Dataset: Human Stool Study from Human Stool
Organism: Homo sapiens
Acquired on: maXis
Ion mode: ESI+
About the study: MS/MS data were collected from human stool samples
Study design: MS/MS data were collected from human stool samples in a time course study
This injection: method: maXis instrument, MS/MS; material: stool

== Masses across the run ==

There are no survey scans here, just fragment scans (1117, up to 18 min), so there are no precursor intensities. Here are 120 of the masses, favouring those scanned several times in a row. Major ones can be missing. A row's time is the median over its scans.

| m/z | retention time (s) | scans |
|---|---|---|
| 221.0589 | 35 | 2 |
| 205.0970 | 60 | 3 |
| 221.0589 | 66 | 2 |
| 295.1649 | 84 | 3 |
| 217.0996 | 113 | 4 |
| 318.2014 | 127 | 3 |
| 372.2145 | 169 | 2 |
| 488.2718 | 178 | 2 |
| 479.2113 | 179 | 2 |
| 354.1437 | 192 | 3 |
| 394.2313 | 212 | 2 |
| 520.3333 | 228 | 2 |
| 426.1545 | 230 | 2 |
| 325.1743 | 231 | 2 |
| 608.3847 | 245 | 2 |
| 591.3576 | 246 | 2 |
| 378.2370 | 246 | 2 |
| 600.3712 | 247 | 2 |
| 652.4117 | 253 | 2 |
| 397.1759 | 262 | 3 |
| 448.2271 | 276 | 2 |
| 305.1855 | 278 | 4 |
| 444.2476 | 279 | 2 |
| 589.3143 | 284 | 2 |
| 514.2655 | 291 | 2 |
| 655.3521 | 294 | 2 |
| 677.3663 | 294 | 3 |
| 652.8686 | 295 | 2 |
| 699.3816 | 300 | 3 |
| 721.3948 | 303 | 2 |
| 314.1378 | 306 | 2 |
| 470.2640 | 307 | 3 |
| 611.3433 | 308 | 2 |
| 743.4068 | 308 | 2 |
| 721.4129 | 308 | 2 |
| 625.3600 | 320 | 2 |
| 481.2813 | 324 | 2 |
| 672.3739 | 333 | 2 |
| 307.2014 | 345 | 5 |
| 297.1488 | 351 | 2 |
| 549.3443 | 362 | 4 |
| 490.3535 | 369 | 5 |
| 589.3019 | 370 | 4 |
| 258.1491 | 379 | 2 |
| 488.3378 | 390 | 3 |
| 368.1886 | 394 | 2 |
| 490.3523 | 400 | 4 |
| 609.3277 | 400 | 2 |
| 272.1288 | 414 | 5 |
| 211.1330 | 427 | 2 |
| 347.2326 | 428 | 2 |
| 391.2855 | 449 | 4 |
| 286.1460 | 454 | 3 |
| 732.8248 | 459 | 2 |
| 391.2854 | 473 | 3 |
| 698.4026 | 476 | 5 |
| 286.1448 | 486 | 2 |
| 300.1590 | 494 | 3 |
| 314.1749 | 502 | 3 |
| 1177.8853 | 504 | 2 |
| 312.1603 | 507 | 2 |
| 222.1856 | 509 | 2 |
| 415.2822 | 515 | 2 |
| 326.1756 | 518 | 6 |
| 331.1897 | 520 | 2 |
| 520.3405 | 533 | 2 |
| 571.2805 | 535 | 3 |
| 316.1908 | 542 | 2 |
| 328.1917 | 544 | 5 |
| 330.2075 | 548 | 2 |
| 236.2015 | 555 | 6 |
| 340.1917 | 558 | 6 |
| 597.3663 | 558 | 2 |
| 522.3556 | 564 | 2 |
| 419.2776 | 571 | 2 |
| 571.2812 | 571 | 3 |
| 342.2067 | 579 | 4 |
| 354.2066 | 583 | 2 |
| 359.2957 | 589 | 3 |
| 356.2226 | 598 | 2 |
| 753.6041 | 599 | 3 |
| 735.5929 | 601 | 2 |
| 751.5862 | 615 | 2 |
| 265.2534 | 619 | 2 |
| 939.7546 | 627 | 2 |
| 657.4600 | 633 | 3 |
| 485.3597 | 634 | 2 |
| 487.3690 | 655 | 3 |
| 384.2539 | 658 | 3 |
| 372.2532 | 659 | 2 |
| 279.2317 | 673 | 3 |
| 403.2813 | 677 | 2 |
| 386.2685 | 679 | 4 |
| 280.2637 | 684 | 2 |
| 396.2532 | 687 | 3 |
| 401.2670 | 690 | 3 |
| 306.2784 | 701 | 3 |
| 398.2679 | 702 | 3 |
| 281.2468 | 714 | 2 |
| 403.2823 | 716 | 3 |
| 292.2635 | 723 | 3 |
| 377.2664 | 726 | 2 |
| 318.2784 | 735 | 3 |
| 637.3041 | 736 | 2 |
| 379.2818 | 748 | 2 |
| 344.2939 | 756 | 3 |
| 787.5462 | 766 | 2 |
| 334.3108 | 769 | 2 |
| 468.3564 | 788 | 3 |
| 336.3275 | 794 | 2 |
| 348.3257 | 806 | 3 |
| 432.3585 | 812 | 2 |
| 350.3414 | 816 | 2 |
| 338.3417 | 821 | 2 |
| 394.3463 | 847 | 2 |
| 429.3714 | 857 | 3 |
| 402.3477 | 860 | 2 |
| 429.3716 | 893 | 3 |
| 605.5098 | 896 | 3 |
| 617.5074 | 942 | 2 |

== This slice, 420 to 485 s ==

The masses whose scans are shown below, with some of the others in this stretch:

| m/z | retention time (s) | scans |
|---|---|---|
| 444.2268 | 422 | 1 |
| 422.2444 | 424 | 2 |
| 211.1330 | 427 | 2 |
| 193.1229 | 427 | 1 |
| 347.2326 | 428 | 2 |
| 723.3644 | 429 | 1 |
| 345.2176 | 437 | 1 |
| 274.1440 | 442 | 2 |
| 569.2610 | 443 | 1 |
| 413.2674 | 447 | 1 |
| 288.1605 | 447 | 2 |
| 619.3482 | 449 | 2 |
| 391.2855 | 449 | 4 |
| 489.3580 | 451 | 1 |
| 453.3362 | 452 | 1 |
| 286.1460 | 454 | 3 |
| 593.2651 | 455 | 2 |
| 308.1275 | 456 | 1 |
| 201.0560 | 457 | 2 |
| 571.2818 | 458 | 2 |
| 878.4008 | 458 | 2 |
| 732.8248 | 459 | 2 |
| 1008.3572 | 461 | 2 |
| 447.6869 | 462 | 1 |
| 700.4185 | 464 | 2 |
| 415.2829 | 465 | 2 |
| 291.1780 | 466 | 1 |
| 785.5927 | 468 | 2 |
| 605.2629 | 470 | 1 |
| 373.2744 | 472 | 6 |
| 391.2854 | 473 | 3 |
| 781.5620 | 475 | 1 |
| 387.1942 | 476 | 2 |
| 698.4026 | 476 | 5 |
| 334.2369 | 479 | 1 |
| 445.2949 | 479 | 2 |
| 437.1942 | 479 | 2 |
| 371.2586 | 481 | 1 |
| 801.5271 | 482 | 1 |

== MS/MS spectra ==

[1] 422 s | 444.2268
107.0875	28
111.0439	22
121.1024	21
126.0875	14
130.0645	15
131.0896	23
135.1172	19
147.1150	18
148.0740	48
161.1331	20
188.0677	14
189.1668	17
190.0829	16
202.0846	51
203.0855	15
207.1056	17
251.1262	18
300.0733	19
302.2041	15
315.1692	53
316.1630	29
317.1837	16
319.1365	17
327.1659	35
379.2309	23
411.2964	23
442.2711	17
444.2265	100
Tentative composition C25H31N3NaO3+. A better scan would help confirm this.
Peak formulas, by exact mass: 111.0439 C6H7O2+; 121.1024 C9H13+; 130.0645 C9H8N+; 135.1172 C10H15+; 148.0740 C7H11NNaO+; 161.1331 C12H17+; 188.0677 C9H11NNaO2+; 190.0829 C9H13NNaO2+; 202.0846 C10H13NNaO2+; 207.1056 C15H13N+•; 300.0733 C16H11N3NaO2+; 302.2041 C23H26+•; 316.1630 C15H23N3NaO3+; 317.1837 C16H26N2NaO3+; 444.2265 precursor

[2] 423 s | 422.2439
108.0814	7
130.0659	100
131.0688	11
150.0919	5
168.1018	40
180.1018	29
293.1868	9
Likely formula C25H31N3O3 ([M+H]+, ion C25H32N3O3+).
Peak formulas, by exact mass: 108.0814 C7H10N+; 130.0659 C9H8N+; 150.0919 C9H12NO+; 168.1018 C9H14NO2+; 180.1018 C10H14NO2+; 293.1868 C16H25N2O3+

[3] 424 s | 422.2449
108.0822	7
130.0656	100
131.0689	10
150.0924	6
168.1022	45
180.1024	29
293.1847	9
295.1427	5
Likely formula C25H31N3O3 ([M+H]+, ion C25H32N3O3+).
Peak formulas, by exact mass: 108.0822 C7H10N+; 130.0656 C9H8N+; 150.0924 C9H12NO+; 168.1022 C9H14NO2+; 180.1024 C10H14NO2+; 293.1847 C16H25N2O3+; 295.1427 C18H19N2O2+

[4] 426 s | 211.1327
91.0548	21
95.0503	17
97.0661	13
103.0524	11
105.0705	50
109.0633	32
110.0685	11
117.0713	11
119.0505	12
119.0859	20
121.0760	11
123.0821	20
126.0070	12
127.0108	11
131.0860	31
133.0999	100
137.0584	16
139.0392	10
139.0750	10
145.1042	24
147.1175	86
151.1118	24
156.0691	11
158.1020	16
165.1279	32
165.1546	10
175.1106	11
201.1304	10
Likely formula C12H18O3 ([M+H]+, ion C12H19O3+). A better scan would help confirm this.
Possible structures for C12H18O3 [M+H]+ (probability): Jasmonic acid, CCC=CCC1C(=O)CCC1CC(=O)O, p=15%; other, p=85%
Peak formulas, by exact mass: 91.0548 C7H7+; 95.0503 C6H7O+; 97.0661 C6H9O+; 105.0705 C8H9+; 117.0713 C9H9+; 119.0859 C9H11+ (loss of C3H8O3); 131.0860 C10H11+; 139.0392 C7H7O3+ (loss of C5H12); 139.0750 C8H11O2+ (loss of C4H8O); 147.1175 C11H15+ (loss of CH2O2 + H2O); 151.1118 C10H15O+ (loss of C2H4O2); 165.1279 C11H17O+ (loss of CH2O2)

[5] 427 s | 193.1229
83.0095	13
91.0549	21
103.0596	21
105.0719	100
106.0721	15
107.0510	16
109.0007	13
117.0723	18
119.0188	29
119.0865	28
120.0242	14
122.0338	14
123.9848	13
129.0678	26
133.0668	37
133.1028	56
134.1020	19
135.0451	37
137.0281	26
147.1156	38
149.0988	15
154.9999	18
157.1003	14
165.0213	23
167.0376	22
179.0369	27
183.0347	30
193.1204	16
Composition C12H17O2+; not identified further. A better scan would help confirm this. Some main peaks are unassigned, so the spectrum may be mixed.

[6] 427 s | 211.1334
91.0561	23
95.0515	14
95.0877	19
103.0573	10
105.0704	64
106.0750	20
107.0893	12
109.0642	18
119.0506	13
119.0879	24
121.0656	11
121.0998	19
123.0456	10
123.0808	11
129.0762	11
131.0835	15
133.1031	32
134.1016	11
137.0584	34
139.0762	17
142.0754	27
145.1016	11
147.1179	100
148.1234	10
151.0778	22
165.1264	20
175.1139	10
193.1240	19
Composition C12H19O3+; not identified further. A better scan would help confirm this.

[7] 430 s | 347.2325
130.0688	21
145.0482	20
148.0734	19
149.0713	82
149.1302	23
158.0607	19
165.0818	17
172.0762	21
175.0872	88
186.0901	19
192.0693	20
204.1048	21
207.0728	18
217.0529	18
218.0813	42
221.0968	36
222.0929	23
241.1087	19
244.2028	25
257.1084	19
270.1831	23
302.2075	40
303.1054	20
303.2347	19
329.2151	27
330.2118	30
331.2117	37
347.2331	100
Tentative composition C20H31N2O3+. Some main peaks are unassigned, so the spectrum may be mixed.

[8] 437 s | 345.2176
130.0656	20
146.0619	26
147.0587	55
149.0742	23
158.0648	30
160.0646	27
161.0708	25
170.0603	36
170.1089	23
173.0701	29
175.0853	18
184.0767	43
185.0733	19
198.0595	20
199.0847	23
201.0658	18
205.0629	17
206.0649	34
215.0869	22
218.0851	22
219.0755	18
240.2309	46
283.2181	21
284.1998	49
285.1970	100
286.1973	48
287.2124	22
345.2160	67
Neutral losses: C2H4O2 to 285.1970. By mass alone: 130.0656 C9H8N+. Commonly read as 130.0656 (indole methylene), though other structures fit.

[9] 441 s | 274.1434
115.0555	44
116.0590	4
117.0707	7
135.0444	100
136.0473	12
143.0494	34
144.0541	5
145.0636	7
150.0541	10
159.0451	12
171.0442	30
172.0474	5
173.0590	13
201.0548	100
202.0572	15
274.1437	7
C16H19NO3, seen as [M+H]+. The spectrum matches Piperlonguminine, CC(C)CNC(=O)C=CC=Cc1ccc2c(c1)OCO2 (MSI level 2). Compound class: Organoheterocyclic compounds / Benzodioxoles.
Peak formulas, by exact mass: 115.0555 C9H7+; 117.0707 C9H9+; 135.0444 C8H7O2+; 143.0494 C10H7O+; 150.0541 C8H8NO2+; 159.0451 C10H7O2+; 171.0442 C11H7O2+; 173.0590 C11H9O2+; 201.0548 C12H9O3+ (loss of C4H11N); 274.1437 precursor

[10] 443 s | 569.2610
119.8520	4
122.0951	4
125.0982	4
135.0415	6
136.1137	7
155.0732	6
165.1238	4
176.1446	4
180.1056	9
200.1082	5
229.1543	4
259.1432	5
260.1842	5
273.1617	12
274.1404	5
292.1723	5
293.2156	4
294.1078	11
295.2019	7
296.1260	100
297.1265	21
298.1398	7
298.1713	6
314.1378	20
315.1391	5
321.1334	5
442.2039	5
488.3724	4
Appears at about the same time as scan 9, and together they fit one molecule, C16H19NO3, as [M+H]+ there and [2M+Na]+ here. Likely Piperlonguminine, CC(C)CNC(=O)C=CC=Cc1ccc2c(c1)OCO2 or a close isomer (C16H19NO3, [2M+Na]+). Likely class: Benzodioxoles. This ion alone may not settle the call.
Peak formulas, by exact mass: 122.0951 C6H13NNa+; 136.1137 C9H14N+; 165.1238 C6H17N2O3+; 176.1446 C12H18N+; 200.1082 C13H14NO+; 260.1842 C13H26NO4+; 274.1404 C14H21NNaO3+; 292.1723 C20H22NO+; 294.1078 C13H19NaO6+•; 296.1260 C16H19NNaO3+; 442.2039 C28H28NO4+

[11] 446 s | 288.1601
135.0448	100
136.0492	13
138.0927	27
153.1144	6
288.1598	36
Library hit: Piperanine; C17H21NO3; [M+H]+; O=C(C=CCCc1ccc2c(c1)OCO2)N1CCCCC1. Compound class: Organoheterocyclic compounds / Benzodioxoles.
Peak formulas, by exact mass: 135.0448 C8H7O2+ methylenedioxybenzyl or methoxybenzoyl; 138.0927 C8H12NO+; 288.1598 precursor

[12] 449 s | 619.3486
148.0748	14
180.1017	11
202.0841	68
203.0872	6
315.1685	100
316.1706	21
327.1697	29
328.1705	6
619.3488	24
[M+Na]+ of C33H48N4O6, probably Stercobilinogen, CCC1C(=O)NC(Cc2[nH]c(Cc3[nH]c(CC4NC(=O)C(C)C4CC)c(C)c3CCC(=O)O)c(CCC(=O)O)c2C)C1C.
Possible structures for C33H48N4O6 [M+Na]+ (probability): Stercobilinogen, CCC1C(=O)NC(Cc2[nH]c(Cc3[nH]c(CC4NC(=O)C(C)C4CC)c(C)c3CCC(=O)O)c(CCC(=O)O)c2C)C1C, p=76%; other, p=24%
Peak formulas, by exact mass: 180.1017 C10H14NO2+; 619.3488 precursor

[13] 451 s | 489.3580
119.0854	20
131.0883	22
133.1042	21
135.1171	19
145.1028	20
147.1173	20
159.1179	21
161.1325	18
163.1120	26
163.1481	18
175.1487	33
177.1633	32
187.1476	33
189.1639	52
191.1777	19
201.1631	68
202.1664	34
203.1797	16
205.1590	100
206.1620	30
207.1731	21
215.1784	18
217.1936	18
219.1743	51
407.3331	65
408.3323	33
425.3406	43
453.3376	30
Tentative: euscaphic acid (C30H48O5, [M+H]+), CC1CCC2(C(=O)O)CCC3(C)C(=CCC4C5(C)CC(O)C(O)C(C)(C)C5CCC43C)C2C1(C)O, or a close isomer. Class: Lipids and lipid-like molecules / Prenol lipids.
Peak formulas, by exact mass: 119.0854 C9H11+; 135.1171 C10H15+; 145.1028 C11H13+; 147.1173 C11H15+; 159.1179 C12H15+; 161.1325 C12H17+; 163.1120 C11H15O+; 175.1487 C13H19+; 177.1633 C13H21+; 187.1476 C14H19+; 189.1639 C14H21+; 201.1631 C15H21+; 205.1590 C14H21O+; 219.1743 C15H23O+; 407.3331 C29H43O+; 425.3406 C29H45O2+ (loss of CH2O2 + H2O); 453.3376 C30H45O3+ (loss of 2 H2O)

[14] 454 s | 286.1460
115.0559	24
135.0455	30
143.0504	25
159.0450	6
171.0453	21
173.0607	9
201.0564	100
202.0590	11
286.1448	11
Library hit: Piperine; C17H19NO3; [M+H]+; O=C(C=CC=Cc1ccc2c(c1)OCO2)N1CCCCC1. Belongs to Alkaloids and derivatives.
Peak formulas, by exact mass: 135.0455 C8H7O2+; 143.0504 C10H7O+; 159.0450 C10H7O2+; 171.0453 C11H7O2+; 173.0607 C11H9O2+; 201.0564 C12H9O3+ (loss of C5H11N); 286.1448 precursor

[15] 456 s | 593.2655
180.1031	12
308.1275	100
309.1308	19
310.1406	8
Elutes with scan 14, and the two masses fit one molecule, C17H19NO3, as [M+H]+ there and [2M+Na]+ here. That would make the ion C34H38N2NaO6+.
Peak formulas, by exact mass: 180.1031 C10H14NO2+; 310.1406 C17H21NNaO3+

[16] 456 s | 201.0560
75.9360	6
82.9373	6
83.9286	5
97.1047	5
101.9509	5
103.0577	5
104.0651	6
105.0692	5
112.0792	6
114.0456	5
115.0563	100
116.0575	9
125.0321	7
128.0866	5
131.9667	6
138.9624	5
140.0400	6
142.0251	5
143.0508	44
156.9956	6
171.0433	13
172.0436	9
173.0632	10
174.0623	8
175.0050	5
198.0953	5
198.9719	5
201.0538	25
Tentative composition C12H9O3+. A better scan would help confirm this. Some main peaks are unassigned, so the spectrum may be mixed.

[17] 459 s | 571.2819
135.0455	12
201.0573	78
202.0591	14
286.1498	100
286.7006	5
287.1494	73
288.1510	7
Elutes with scan 14, and the two masses fit one molecule, C17H19NO3, as [M+H]+ there and [2M+H]+ here. The ion is then C34H39N2O6+.
Peak formulas, by exact mass: 135.0455 C8H7O2+; 287.1494 C14H23O6+

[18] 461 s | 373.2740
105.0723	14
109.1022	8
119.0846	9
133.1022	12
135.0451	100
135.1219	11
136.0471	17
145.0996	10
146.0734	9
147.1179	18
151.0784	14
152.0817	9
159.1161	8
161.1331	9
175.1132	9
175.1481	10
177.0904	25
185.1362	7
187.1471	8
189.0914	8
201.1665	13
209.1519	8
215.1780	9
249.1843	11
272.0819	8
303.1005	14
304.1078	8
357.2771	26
Tentative composition C24H37O3+.
Possible structures for C24H36O3 [M+H]+ (probability): Anagestone acetate, CC(=O)OC1(C(C)=O)CCC2C3CC(C)C4=CCCCC4(C)C3CCC21C, p=25%; other, p=75%
Peak formulas, by exact mass: 109.1022 C8H13+; 119.0846 C9H11+; 133.1022 C10H13+; 135.0451 C8H7O2+; 147.1179 C11H15+; 159.1161 C12H15+; 161.1331 C12H17+; 175.1132 C12H15O+; 175.1481 C13H19+; 177.0904 C11H13O2+; 187.1471 C14H19+; 189.0914 C12H13O2+; 249.1843 C16H25O2+

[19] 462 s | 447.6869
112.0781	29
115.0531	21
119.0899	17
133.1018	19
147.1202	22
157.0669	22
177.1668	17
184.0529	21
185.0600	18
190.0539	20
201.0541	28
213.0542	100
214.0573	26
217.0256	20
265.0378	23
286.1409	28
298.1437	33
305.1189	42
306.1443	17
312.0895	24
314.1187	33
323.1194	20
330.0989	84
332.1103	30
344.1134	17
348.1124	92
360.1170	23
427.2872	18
By mass alone: 133.1018 C10H13+.

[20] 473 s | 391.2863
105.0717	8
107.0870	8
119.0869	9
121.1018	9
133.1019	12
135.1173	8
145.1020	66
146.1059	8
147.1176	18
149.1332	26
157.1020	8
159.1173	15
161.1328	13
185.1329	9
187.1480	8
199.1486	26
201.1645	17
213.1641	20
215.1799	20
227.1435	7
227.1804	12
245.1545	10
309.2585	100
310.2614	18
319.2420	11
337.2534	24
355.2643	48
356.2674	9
Neutral formula C24H38O4 ([M+H]+); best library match 12-Ketolithocholic acid, SMILES CC(CCC(=O)O)C1CCC2C3CCC4CC(O)CCC4(C)C3CC(=O)C12C. Class: Lipids and lipid-like molecules > Steroids and steroid derivatives.
Peak formulas, by exact mass: 107.0870 C8H11+; 119.0869 C9H11+; 121.1018 C9H13+; 133.1019 C10H13+; 135.1173 C10H15+; 145.1020 C11H13+; 147.1176 C11H15+; 149.1332 C11H17+; 157.1020 C12H13+; 159.1173 C12H15+; 161.1328 C12H17+; 185.1329 C14H17+; 187.1480 C14H19+; 199.1486 C15H19+; 201.1645 C15H21+; 213.1641 C16H21+; 215.1799 C16H23+; 227.1804 C17H23+; 245.1545 C16H21O2+; 309.2585 C23H33+; 319.2420 C24H31+; 337.2534 C24H33O+ (loss of 3 H2O); 355.2643 C24H35O2+ (loss of 2 H2O)

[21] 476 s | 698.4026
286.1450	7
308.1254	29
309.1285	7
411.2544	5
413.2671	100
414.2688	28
Candidate ion formulas, none certain: C36H61NO10P+, score 0.14.

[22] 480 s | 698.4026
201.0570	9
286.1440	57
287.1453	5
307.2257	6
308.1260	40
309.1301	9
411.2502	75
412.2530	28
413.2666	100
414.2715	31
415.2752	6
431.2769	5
Candidate ion formulas, none certain: C36H61NO10P+, score 0.17.

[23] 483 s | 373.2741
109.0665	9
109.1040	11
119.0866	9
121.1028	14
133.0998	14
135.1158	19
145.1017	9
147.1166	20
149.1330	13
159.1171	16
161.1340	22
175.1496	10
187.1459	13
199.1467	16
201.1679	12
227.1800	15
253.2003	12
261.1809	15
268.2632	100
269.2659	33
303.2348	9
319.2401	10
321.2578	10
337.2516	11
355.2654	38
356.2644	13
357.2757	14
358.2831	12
Appears at about the same time as scan 20, and together they fit one molecule, C24H38O4, as [M+H]+ there and [M+H-H2O]+ here. The ion is then C24H37O3+.

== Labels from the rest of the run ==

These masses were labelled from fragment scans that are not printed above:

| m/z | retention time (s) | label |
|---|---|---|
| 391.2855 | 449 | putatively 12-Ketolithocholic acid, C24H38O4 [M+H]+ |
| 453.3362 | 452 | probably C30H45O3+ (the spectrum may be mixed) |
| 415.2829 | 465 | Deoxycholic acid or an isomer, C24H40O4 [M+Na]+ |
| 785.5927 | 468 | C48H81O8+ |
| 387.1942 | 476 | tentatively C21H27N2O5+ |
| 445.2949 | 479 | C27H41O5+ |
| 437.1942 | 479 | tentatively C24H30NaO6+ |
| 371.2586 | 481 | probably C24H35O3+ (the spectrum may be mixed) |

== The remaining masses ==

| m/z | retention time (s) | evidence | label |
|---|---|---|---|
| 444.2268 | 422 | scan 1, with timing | probably [M+Na]+ of the molecule that gives 422.2444 (C25H31N3O3) |
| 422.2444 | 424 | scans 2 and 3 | probably C25H31N3O3 [M+H]+ |
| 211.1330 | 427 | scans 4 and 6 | probably C12H18O3 [M+H]+ |
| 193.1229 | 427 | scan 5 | probably C12H17O2+ (the spectrum may be mixed) |
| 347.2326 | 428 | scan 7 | tentatively C20H31N2O3+ (the spectrum may be mixed) |
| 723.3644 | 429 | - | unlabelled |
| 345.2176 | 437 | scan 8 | unlabelled |
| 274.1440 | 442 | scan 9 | putatively Piperlonguminine, C16H19NO3 [M+H]+ |
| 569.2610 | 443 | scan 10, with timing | probably [2M+Na]+ of the molecule that gives 274.1440 (putatively Piperlonguminine) |
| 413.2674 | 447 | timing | probably [M+Na]+ of the molecule that gives 391.2855 (putatively 12-Ketolithocholic acid) |
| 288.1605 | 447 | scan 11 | putatively Piperanine, C17H21NO3 [M+H]+ |
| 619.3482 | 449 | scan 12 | likely Stercobilinogen, C33H48N4O6 [M+Na]+ |
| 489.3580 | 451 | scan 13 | tentatively euscaphic acid or an isomer, C30H48O5 [M+H]+ |
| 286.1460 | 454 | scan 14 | putatively Piperine, C17H19NO3 [M+H]+ |
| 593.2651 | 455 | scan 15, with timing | probably [2M+Na]+ of the molecule that gives 286.1460 (putatively Piperine) |
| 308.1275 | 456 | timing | probably [M+Na]+ of the molecule that gives 286.1460 (putatively Piperine) |
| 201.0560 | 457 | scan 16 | tentatively C12H9O3+ (the spectrum may be mixed) |
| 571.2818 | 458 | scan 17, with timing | probably [2M+H]+ of the molecule that gives 286.1460 (putatively Piperine) |
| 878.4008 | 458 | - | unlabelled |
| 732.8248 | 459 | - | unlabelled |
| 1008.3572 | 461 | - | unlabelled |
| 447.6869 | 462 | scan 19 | unlabelled |
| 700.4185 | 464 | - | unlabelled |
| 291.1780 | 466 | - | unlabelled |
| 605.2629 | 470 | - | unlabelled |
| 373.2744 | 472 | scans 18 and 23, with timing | probably [M+H-H2O]+ of the molecule that gives 391.2854 (putatively 12-Ketolithocholic acid) |
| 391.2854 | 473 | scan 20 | putatively 12-Ketolithocholic acid, C24H38O4 [M+H]+ |
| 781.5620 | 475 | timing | probably [2M+H]+ of the molecule that gives 391.2854 (putatively 12-Ketolithocholic acid) |
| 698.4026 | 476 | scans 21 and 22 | unlabelled |
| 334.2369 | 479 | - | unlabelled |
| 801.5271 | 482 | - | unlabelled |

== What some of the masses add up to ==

- At 424 s, 2 masses probably come from one molecule, C25H31N3O3: 422.2444 [M+H]+ and 444.2268 [M+Na]+.
- At 442 s, 2 masses probably come from one molecule, putatively Piperlonguminine (C16H19NO3): 274.1440 [M+H]+ and 569.2610 [2M+Na]+.
- At 449 s, 2 masses probably come from one molecule, putatively 12-Ketolithocholic acid (C24H38O4): 391.2855 [M+H]+ and 413.2674 [M+Na]+.
- At 454 s, 4 masses probably come from one molecule, putatively Piperine (C17H19NO3): 286.1460 [M+H]+, 308.1275 [M+Na]+, 571.2818 [2M+H]+ and 593.2651 [2M+Na]+.
- At 473 s, 3 masses probably come from one molecule, putatively 12-Ketolithocholic acid (C24H38O4): 391.2854 [M+H]+, 373.2744 [M+H-H2O]+ and 781.5620 [2M+H]+.